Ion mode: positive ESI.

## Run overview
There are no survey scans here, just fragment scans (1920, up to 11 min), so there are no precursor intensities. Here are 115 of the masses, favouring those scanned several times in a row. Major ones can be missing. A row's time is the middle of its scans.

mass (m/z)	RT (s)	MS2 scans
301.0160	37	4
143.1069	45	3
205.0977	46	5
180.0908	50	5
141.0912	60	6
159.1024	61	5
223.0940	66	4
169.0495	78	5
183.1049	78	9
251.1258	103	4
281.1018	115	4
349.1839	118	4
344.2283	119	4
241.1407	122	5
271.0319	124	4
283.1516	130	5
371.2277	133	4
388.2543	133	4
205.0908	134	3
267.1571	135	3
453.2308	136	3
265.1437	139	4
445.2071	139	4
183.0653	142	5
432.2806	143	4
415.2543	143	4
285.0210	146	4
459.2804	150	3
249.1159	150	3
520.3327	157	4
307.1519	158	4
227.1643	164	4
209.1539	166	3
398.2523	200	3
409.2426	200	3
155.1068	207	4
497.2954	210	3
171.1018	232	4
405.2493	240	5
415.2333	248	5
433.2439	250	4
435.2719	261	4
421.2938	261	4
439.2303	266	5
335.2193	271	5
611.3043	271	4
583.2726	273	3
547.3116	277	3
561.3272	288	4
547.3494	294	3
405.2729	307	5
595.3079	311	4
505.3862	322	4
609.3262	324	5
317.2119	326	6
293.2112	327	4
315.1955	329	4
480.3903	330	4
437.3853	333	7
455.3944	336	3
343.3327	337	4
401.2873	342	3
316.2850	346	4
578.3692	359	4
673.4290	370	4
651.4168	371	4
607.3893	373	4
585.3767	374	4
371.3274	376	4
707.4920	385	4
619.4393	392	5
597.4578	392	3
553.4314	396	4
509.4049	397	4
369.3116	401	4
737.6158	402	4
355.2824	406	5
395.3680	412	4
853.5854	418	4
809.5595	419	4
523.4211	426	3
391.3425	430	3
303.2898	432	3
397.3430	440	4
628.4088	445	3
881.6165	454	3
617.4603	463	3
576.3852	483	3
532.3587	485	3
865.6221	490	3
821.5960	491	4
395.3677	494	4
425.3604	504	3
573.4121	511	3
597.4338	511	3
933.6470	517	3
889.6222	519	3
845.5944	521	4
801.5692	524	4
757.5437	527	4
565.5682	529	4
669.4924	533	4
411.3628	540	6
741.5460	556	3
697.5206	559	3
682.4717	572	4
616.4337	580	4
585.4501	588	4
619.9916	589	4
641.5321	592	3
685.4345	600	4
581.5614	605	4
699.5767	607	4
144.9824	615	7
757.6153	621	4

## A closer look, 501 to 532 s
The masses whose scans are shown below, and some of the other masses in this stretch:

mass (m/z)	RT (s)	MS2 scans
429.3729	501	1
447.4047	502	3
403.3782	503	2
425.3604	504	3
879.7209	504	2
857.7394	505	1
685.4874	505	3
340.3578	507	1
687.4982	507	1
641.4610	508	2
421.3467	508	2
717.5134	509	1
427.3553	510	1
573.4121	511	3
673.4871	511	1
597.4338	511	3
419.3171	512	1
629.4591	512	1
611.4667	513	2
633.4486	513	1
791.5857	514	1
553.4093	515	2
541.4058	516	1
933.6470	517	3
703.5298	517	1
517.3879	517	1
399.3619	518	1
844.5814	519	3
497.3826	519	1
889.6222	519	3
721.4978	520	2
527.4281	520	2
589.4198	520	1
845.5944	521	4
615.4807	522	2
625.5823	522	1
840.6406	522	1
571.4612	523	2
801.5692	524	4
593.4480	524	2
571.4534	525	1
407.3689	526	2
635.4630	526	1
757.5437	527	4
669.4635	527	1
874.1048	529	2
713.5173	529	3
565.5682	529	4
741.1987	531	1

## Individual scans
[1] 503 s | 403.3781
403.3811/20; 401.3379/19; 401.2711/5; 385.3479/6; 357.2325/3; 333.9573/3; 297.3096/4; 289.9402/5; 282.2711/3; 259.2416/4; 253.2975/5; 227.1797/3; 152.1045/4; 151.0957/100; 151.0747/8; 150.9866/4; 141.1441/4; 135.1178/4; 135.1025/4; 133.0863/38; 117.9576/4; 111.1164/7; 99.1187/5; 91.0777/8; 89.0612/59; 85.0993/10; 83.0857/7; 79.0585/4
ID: Likely formula C24H50O4 ([M+H]+, ion C24H51O4+). Estimated probability 0.95.
Chance of each structure for C24H50O4 [M+H]+:
2-[2-(2-octadecoxyethoxy)ethoxy]ethanol, CCCCCCCCCCCCCCCCCCOCCOCCOCCO, p=0.43
not listed, p=0.57

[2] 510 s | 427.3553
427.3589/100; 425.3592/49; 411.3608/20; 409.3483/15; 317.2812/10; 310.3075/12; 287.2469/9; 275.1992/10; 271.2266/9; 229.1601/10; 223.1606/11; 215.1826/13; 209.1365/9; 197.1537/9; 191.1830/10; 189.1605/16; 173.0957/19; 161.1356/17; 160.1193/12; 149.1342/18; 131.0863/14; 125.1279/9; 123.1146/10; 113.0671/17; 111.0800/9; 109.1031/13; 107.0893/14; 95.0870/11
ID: Ion formula probably C29H47O2+. A better scan would help confirm this.

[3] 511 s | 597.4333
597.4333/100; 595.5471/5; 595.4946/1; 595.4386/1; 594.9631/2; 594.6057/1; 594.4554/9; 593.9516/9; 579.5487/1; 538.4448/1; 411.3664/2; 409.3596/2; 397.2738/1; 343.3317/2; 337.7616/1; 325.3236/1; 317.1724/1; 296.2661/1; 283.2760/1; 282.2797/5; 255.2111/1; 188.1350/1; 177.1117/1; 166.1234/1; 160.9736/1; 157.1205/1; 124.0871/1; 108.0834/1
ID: Small ions: 166.1234 C10H16NO+, 124.0871 C6H10N3+.

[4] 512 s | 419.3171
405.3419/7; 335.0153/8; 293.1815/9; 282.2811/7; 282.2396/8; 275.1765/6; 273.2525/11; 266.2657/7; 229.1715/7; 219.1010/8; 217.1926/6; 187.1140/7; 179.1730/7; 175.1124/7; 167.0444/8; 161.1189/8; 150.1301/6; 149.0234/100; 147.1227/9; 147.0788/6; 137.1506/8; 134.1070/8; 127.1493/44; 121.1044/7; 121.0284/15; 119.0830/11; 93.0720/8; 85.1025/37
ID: Peaks explained: 219.1010 C13H15O3+, 175.1124 C12H15O+, 149.0234 C8H5O3+, 121.0284 C7H5O2+. Ion formula probably C26H43O4+. Estimated probability 0.68. Class: Benzene and substituted derivatives.
Chance of each structure for C26H42O4 [M+H]+:
Diisononyl phthalate, CC(C)CCCCCCOC(=O)c1ccccc1C(=O)OCCCCCCC(C)C, p=0.17
not listed, p=0.83

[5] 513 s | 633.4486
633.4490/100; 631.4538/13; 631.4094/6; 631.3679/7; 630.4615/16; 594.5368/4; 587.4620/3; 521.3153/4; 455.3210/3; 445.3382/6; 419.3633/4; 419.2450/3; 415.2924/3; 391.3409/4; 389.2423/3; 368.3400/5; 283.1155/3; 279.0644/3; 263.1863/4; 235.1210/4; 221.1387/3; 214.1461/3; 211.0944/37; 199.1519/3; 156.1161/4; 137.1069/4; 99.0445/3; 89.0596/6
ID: Ion formula probably C39H62NaO5+. Another ion of the same compound would help confirm this.

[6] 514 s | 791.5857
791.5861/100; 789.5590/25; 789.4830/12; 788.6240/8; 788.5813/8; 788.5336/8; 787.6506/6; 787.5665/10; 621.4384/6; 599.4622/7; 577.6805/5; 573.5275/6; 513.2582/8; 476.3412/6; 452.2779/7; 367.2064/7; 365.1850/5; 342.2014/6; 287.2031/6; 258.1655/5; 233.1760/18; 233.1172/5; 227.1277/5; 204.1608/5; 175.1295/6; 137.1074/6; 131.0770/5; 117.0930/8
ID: Small ions: 137.1074 C8H13N2+.

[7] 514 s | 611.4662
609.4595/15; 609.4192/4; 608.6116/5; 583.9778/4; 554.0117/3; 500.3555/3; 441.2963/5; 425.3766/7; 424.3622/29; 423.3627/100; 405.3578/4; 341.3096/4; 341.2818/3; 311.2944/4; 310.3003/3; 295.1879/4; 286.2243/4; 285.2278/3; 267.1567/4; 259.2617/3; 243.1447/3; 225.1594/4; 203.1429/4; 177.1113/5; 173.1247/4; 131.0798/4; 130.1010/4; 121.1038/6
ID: Ion formula probably C39H63O5+. Estimated probability 0.80.

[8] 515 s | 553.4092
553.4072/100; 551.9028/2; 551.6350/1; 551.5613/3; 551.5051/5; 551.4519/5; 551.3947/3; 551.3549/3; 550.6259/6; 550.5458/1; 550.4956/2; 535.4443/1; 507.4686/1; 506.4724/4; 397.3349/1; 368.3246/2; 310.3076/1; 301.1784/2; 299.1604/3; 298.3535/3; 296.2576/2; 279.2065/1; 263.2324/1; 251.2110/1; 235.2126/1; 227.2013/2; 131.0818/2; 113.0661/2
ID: Small ions: 131.0818 C5H11N2O2+.

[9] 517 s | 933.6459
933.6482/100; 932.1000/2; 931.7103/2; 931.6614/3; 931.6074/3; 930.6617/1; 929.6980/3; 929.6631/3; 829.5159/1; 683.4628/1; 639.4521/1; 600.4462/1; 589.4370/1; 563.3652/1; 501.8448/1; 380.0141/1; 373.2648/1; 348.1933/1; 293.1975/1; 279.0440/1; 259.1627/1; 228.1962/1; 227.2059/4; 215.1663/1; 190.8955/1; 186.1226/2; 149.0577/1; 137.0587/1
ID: Ion formula probably C48H94NaO15+. Another ion of the same compound would help confirm this.

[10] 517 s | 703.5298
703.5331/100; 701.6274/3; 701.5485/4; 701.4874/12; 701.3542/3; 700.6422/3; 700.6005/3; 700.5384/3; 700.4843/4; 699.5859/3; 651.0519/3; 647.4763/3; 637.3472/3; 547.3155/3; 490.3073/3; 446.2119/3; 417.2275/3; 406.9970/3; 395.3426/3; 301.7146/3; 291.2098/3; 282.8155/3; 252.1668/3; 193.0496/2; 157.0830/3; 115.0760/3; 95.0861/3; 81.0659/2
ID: Small ions: 115.0760 C6H11O2+, 95.0861 C7H11+.

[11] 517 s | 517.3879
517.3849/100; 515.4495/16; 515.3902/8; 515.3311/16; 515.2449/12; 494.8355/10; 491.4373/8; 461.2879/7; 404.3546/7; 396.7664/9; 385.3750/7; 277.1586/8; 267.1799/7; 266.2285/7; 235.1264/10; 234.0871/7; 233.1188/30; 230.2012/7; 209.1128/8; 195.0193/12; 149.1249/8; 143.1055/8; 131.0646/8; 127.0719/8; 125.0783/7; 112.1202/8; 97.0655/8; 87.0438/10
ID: Small ions: 97.0655 C6H9O+, 87.0438 C4H7O2+.

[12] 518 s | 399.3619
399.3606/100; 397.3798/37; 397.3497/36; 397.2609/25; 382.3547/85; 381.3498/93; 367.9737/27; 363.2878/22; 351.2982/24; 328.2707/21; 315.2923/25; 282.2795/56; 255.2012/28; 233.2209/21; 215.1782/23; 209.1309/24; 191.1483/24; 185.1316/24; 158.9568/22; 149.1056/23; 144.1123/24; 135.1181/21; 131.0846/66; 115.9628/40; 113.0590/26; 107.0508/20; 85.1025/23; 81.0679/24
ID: Ion formula probably C28H47O+. A better scan would help confirm this.

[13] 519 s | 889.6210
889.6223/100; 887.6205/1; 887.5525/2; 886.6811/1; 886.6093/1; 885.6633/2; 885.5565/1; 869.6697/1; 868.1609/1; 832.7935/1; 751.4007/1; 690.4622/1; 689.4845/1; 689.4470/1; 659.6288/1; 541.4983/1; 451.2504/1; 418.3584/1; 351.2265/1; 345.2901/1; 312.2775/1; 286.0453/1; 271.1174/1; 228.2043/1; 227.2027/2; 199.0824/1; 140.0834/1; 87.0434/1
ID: Ion formula probably C46H90NaO14+. A better scan would help confirm this.

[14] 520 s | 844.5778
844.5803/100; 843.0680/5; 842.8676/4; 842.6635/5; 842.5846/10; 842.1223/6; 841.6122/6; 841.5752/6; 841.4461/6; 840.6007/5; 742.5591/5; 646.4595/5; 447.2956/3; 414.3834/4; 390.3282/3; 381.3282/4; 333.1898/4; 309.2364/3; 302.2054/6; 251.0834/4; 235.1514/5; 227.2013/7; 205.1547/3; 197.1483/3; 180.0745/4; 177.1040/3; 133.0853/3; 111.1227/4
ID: Ion formula probably C47H84NNaO8P+. Another ion of the same compound would help confirm this.

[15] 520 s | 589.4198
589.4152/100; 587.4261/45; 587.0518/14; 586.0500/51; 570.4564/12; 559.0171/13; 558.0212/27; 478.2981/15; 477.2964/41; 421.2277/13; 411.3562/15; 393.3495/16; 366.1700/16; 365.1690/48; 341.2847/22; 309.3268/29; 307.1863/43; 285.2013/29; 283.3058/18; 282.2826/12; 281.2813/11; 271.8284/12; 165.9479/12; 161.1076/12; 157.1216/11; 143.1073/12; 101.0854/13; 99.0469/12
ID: Small ions: 161.1076 C10H13N2+, 143.1073 C8H15O2+.

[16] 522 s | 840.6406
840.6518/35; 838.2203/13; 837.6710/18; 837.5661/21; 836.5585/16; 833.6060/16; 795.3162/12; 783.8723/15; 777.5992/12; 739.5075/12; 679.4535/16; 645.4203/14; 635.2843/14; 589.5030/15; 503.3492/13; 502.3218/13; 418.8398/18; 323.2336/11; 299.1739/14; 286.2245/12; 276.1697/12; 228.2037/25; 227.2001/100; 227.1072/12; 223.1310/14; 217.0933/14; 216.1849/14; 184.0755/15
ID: Ion formula probably C44H90NO13+. A better scan would help confirm this.

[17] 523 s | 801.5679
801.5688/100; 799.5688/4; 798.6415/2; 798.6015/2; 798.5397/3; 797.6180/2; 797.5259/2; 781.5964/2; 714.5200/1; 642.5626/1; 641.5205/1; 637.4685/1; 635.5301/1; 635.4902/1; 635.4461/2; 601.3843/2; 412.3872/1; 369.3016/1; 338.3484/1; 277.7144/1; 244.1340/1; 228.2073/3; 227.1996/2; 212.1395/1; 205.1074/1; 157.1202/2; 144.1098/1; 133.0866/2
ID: Ion formula probably C42H82NaO12+. A better scan would help confirm this.

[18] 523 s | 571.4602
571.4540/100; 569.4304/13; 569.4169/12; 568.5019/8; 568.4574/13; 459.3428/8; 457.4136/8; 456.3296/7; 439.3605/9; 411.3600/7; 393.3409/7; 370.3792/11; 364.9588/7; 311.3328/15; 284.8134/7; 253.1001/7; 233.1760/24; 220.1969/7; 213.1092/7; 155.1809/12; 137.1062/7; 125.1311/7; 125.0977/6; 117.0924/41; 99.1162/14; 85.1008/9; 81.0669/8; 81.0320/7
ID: Small ions: 99.1162 C7H15+, 85.1008 C6H13+.

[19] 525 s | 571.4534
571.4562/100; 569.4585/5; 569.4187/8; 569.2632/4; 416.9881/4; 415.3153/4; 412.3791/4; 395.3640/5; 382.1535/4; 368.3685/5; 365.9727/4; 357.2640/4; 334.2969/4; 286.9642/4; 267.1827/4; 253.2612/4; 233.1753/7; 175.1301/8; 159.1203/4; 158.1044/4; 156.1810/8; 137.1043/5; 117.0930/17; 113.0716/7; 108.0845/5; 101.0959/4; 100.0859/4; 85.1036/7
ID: Small ions: 113.0716 C5H9N2O+.

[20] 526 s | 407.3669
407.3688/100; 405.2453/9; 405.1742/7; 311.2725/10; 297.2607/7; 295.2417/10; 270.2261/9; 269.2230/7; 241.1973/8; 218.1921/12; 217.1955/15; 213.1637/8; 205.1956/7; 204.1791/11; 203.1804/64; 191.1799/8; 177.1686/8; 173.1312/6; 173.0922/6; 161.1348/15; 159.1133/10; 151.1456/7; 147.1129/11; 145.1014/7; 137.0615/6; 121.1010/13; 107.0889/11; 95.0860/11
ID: Assigned product ions: 217.1955 C16H25+, 203.1804 C15H23+. Ion formula probably C30H47+. Estimated probability 0.86.
Chance of each structure:
Betulin, C=C(C)C1CCC2(CO)CCC3(C)C(CCC4C5(C)CCC(O)C(C)(C)C5CCC43C)C12 as [M+H-2H2O]+, p=0.07
Lupenone, C=C(C)C1CCC2(C)CCC3(C)C(CCC4C5(C)CCC(=O)C(C)(C)C5CCC43C)C12 as [M+H-H2O]+, p=0.06
not listed, p=0.87

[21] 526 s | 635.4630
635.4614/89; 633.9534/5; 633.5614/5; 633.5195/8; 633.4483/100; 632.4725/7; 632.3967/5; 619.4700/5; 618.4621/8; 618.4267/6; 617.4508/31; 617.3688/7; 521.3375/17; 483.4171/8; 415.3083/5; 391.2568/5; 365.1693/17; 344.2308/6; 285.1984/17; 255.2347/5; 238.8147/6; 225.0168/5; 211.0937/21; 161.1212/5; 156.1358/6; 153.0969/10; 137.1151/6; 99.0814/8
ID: Formula candidates: C36H63N2O7+, score 0.88. Top candidate: [M+H]+ of C36H62N2O7. If C36H63N2O7+: assigned ions: 617.4508 C36H61N2O6+, 365.1693 C18H25N2O6+, 99.0814 C6H11O+.

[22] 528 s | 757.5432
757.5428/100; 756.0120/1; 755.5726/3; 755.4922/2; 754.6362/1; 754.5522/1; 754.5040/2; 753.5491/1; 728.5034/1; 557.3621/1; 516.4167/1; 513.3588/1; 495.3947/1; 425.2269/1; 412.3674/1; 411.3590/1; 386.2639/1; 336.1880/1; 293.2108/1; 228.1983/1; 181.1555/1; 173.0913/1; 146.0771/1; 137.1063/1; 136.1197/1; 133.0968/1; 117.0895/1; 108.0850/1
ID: Ion formula probably C40H78NaO11+. Another ion of the same compound would help confirm this.

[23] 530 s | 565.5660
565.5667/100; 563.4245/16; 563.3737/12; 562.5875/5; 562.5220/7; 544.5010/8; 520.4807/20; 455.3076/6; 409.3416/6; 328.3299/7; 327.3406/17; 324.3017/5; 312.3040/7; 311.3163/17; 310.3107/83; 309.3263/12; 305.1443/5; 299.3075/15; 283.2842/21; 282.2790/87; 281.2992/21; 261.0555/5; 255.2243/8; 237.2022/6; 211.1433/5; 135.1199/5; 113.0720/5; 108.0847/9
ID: Fragment formulas: 310.3107 C20H40NO+, 309.3263 C20H41N2+, 282.2790 C18H36NO+, 113.0720 C5H9N2O+. Likely formula C36H72N2O2 ([M+H]+, ion C36H73N2O2+). Estimated probability 0.78.
Chance of each structure for C36H72N2O2 [M+H]+:
N-[2-(hexadecanoylamino)ethyl]octadecanamide, CCCCCCCCCCCCCCCCCC(=O)NCCNC(=O)CCCCCCCCCCCCCCC, p=0.33
N-[4-(hexadecanoylamino)butyl]hexadecanamide, CCCCCCCCCCCCCCCC(=O)NCCCCNC(=O)CCCCCCCCCCCCCCC, p=0.12
not listed, p=0.55

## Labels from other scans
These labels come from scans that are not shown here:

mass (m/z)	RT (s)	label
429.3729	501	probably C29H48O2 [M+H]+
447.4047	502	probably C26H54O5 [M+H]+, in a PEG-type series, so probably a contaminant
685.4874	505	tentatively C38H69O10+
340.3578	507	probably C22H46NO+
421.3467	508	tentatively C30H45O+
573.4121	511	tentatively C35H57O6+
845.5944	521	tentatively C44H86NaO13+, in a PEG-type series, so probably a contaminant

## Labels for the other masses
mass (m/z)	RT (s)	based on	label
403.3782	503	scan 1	probably C24H50O4 [M+H]+, in a PEG-type series, so probably a contaminant
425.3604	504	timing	probably [M+Na]+ of the molecule that gives 403.3782 (C24H50O4), in a PEG-type series, so probably a contaminant
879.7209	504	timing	probably [2M+Na]+ of the molecule that gives 429.3729 (C29H48O2)
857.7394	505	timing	probably [2M+H]+ of the molecule that gives 429.3729 (C29H48O2)
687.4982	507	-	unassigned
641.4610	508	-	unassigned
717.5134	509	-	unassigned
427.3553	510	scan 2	tentatively C29H47O2+
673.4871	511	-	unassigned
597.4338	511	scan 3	unassigned
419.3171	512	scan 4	tentatively C26H43O4+
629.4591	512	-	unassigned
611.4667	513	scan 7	tentatively C39H63O5+
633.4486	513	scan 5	tentatively C39H62NaO5+
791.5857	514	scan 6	unassigned
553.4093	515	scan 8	unassigned
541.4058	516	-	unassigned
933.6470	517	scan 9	tentatively C48H94NaO15+, in a PEG-type series, so probably a contaminant
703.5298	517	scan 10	unassigned
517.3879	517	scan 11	unassigned
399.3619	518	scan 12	tentatively C28H47O+
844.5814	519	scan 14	tentatively C47H84NNaO8P+
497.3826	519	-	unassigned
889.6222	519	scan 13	tentatively C46H90NaO14+, in a PEG-type series, so probably a contaminant
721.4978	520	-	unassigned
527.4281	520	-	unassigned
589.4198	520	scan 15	unassigned
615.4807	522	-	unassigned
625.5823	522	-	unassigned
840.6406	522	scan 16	tentatively C44H90NO13+
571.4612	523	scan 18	unassigned
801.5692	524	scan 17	tentatively C42H82NaO12+, in a PEG-type series, so probably a contaminant
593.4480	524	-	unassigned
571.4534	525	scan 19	unassigned
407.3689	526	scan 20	tentatively C30H47+
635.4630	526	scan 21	unassigned
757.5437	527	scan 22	tentatively C40H78NaO11+, in a PEG-type series, so probably a contaminant
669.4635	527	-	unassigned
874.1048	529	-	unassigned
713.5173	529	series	probably a PEG-type polymer or detergent, one of a series with steps of C2H4O
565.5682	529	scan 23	probably C36H72N2O2 [M+H]+
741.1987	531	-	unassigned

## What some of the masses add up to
- At 501 s, 3 masses probably come from one molecule, C29H48O2: 429.3729 [M+H]+, 857.7394 [2M+H]+ and 879.7209 [2M+Na]+.
- At 503 s, 2 masses probably come from one molecule, C24H50O4, in a PEG-type series, so probably a contaminant: 403.3782 [M+H]+ and 425.3604 [M+Na]+.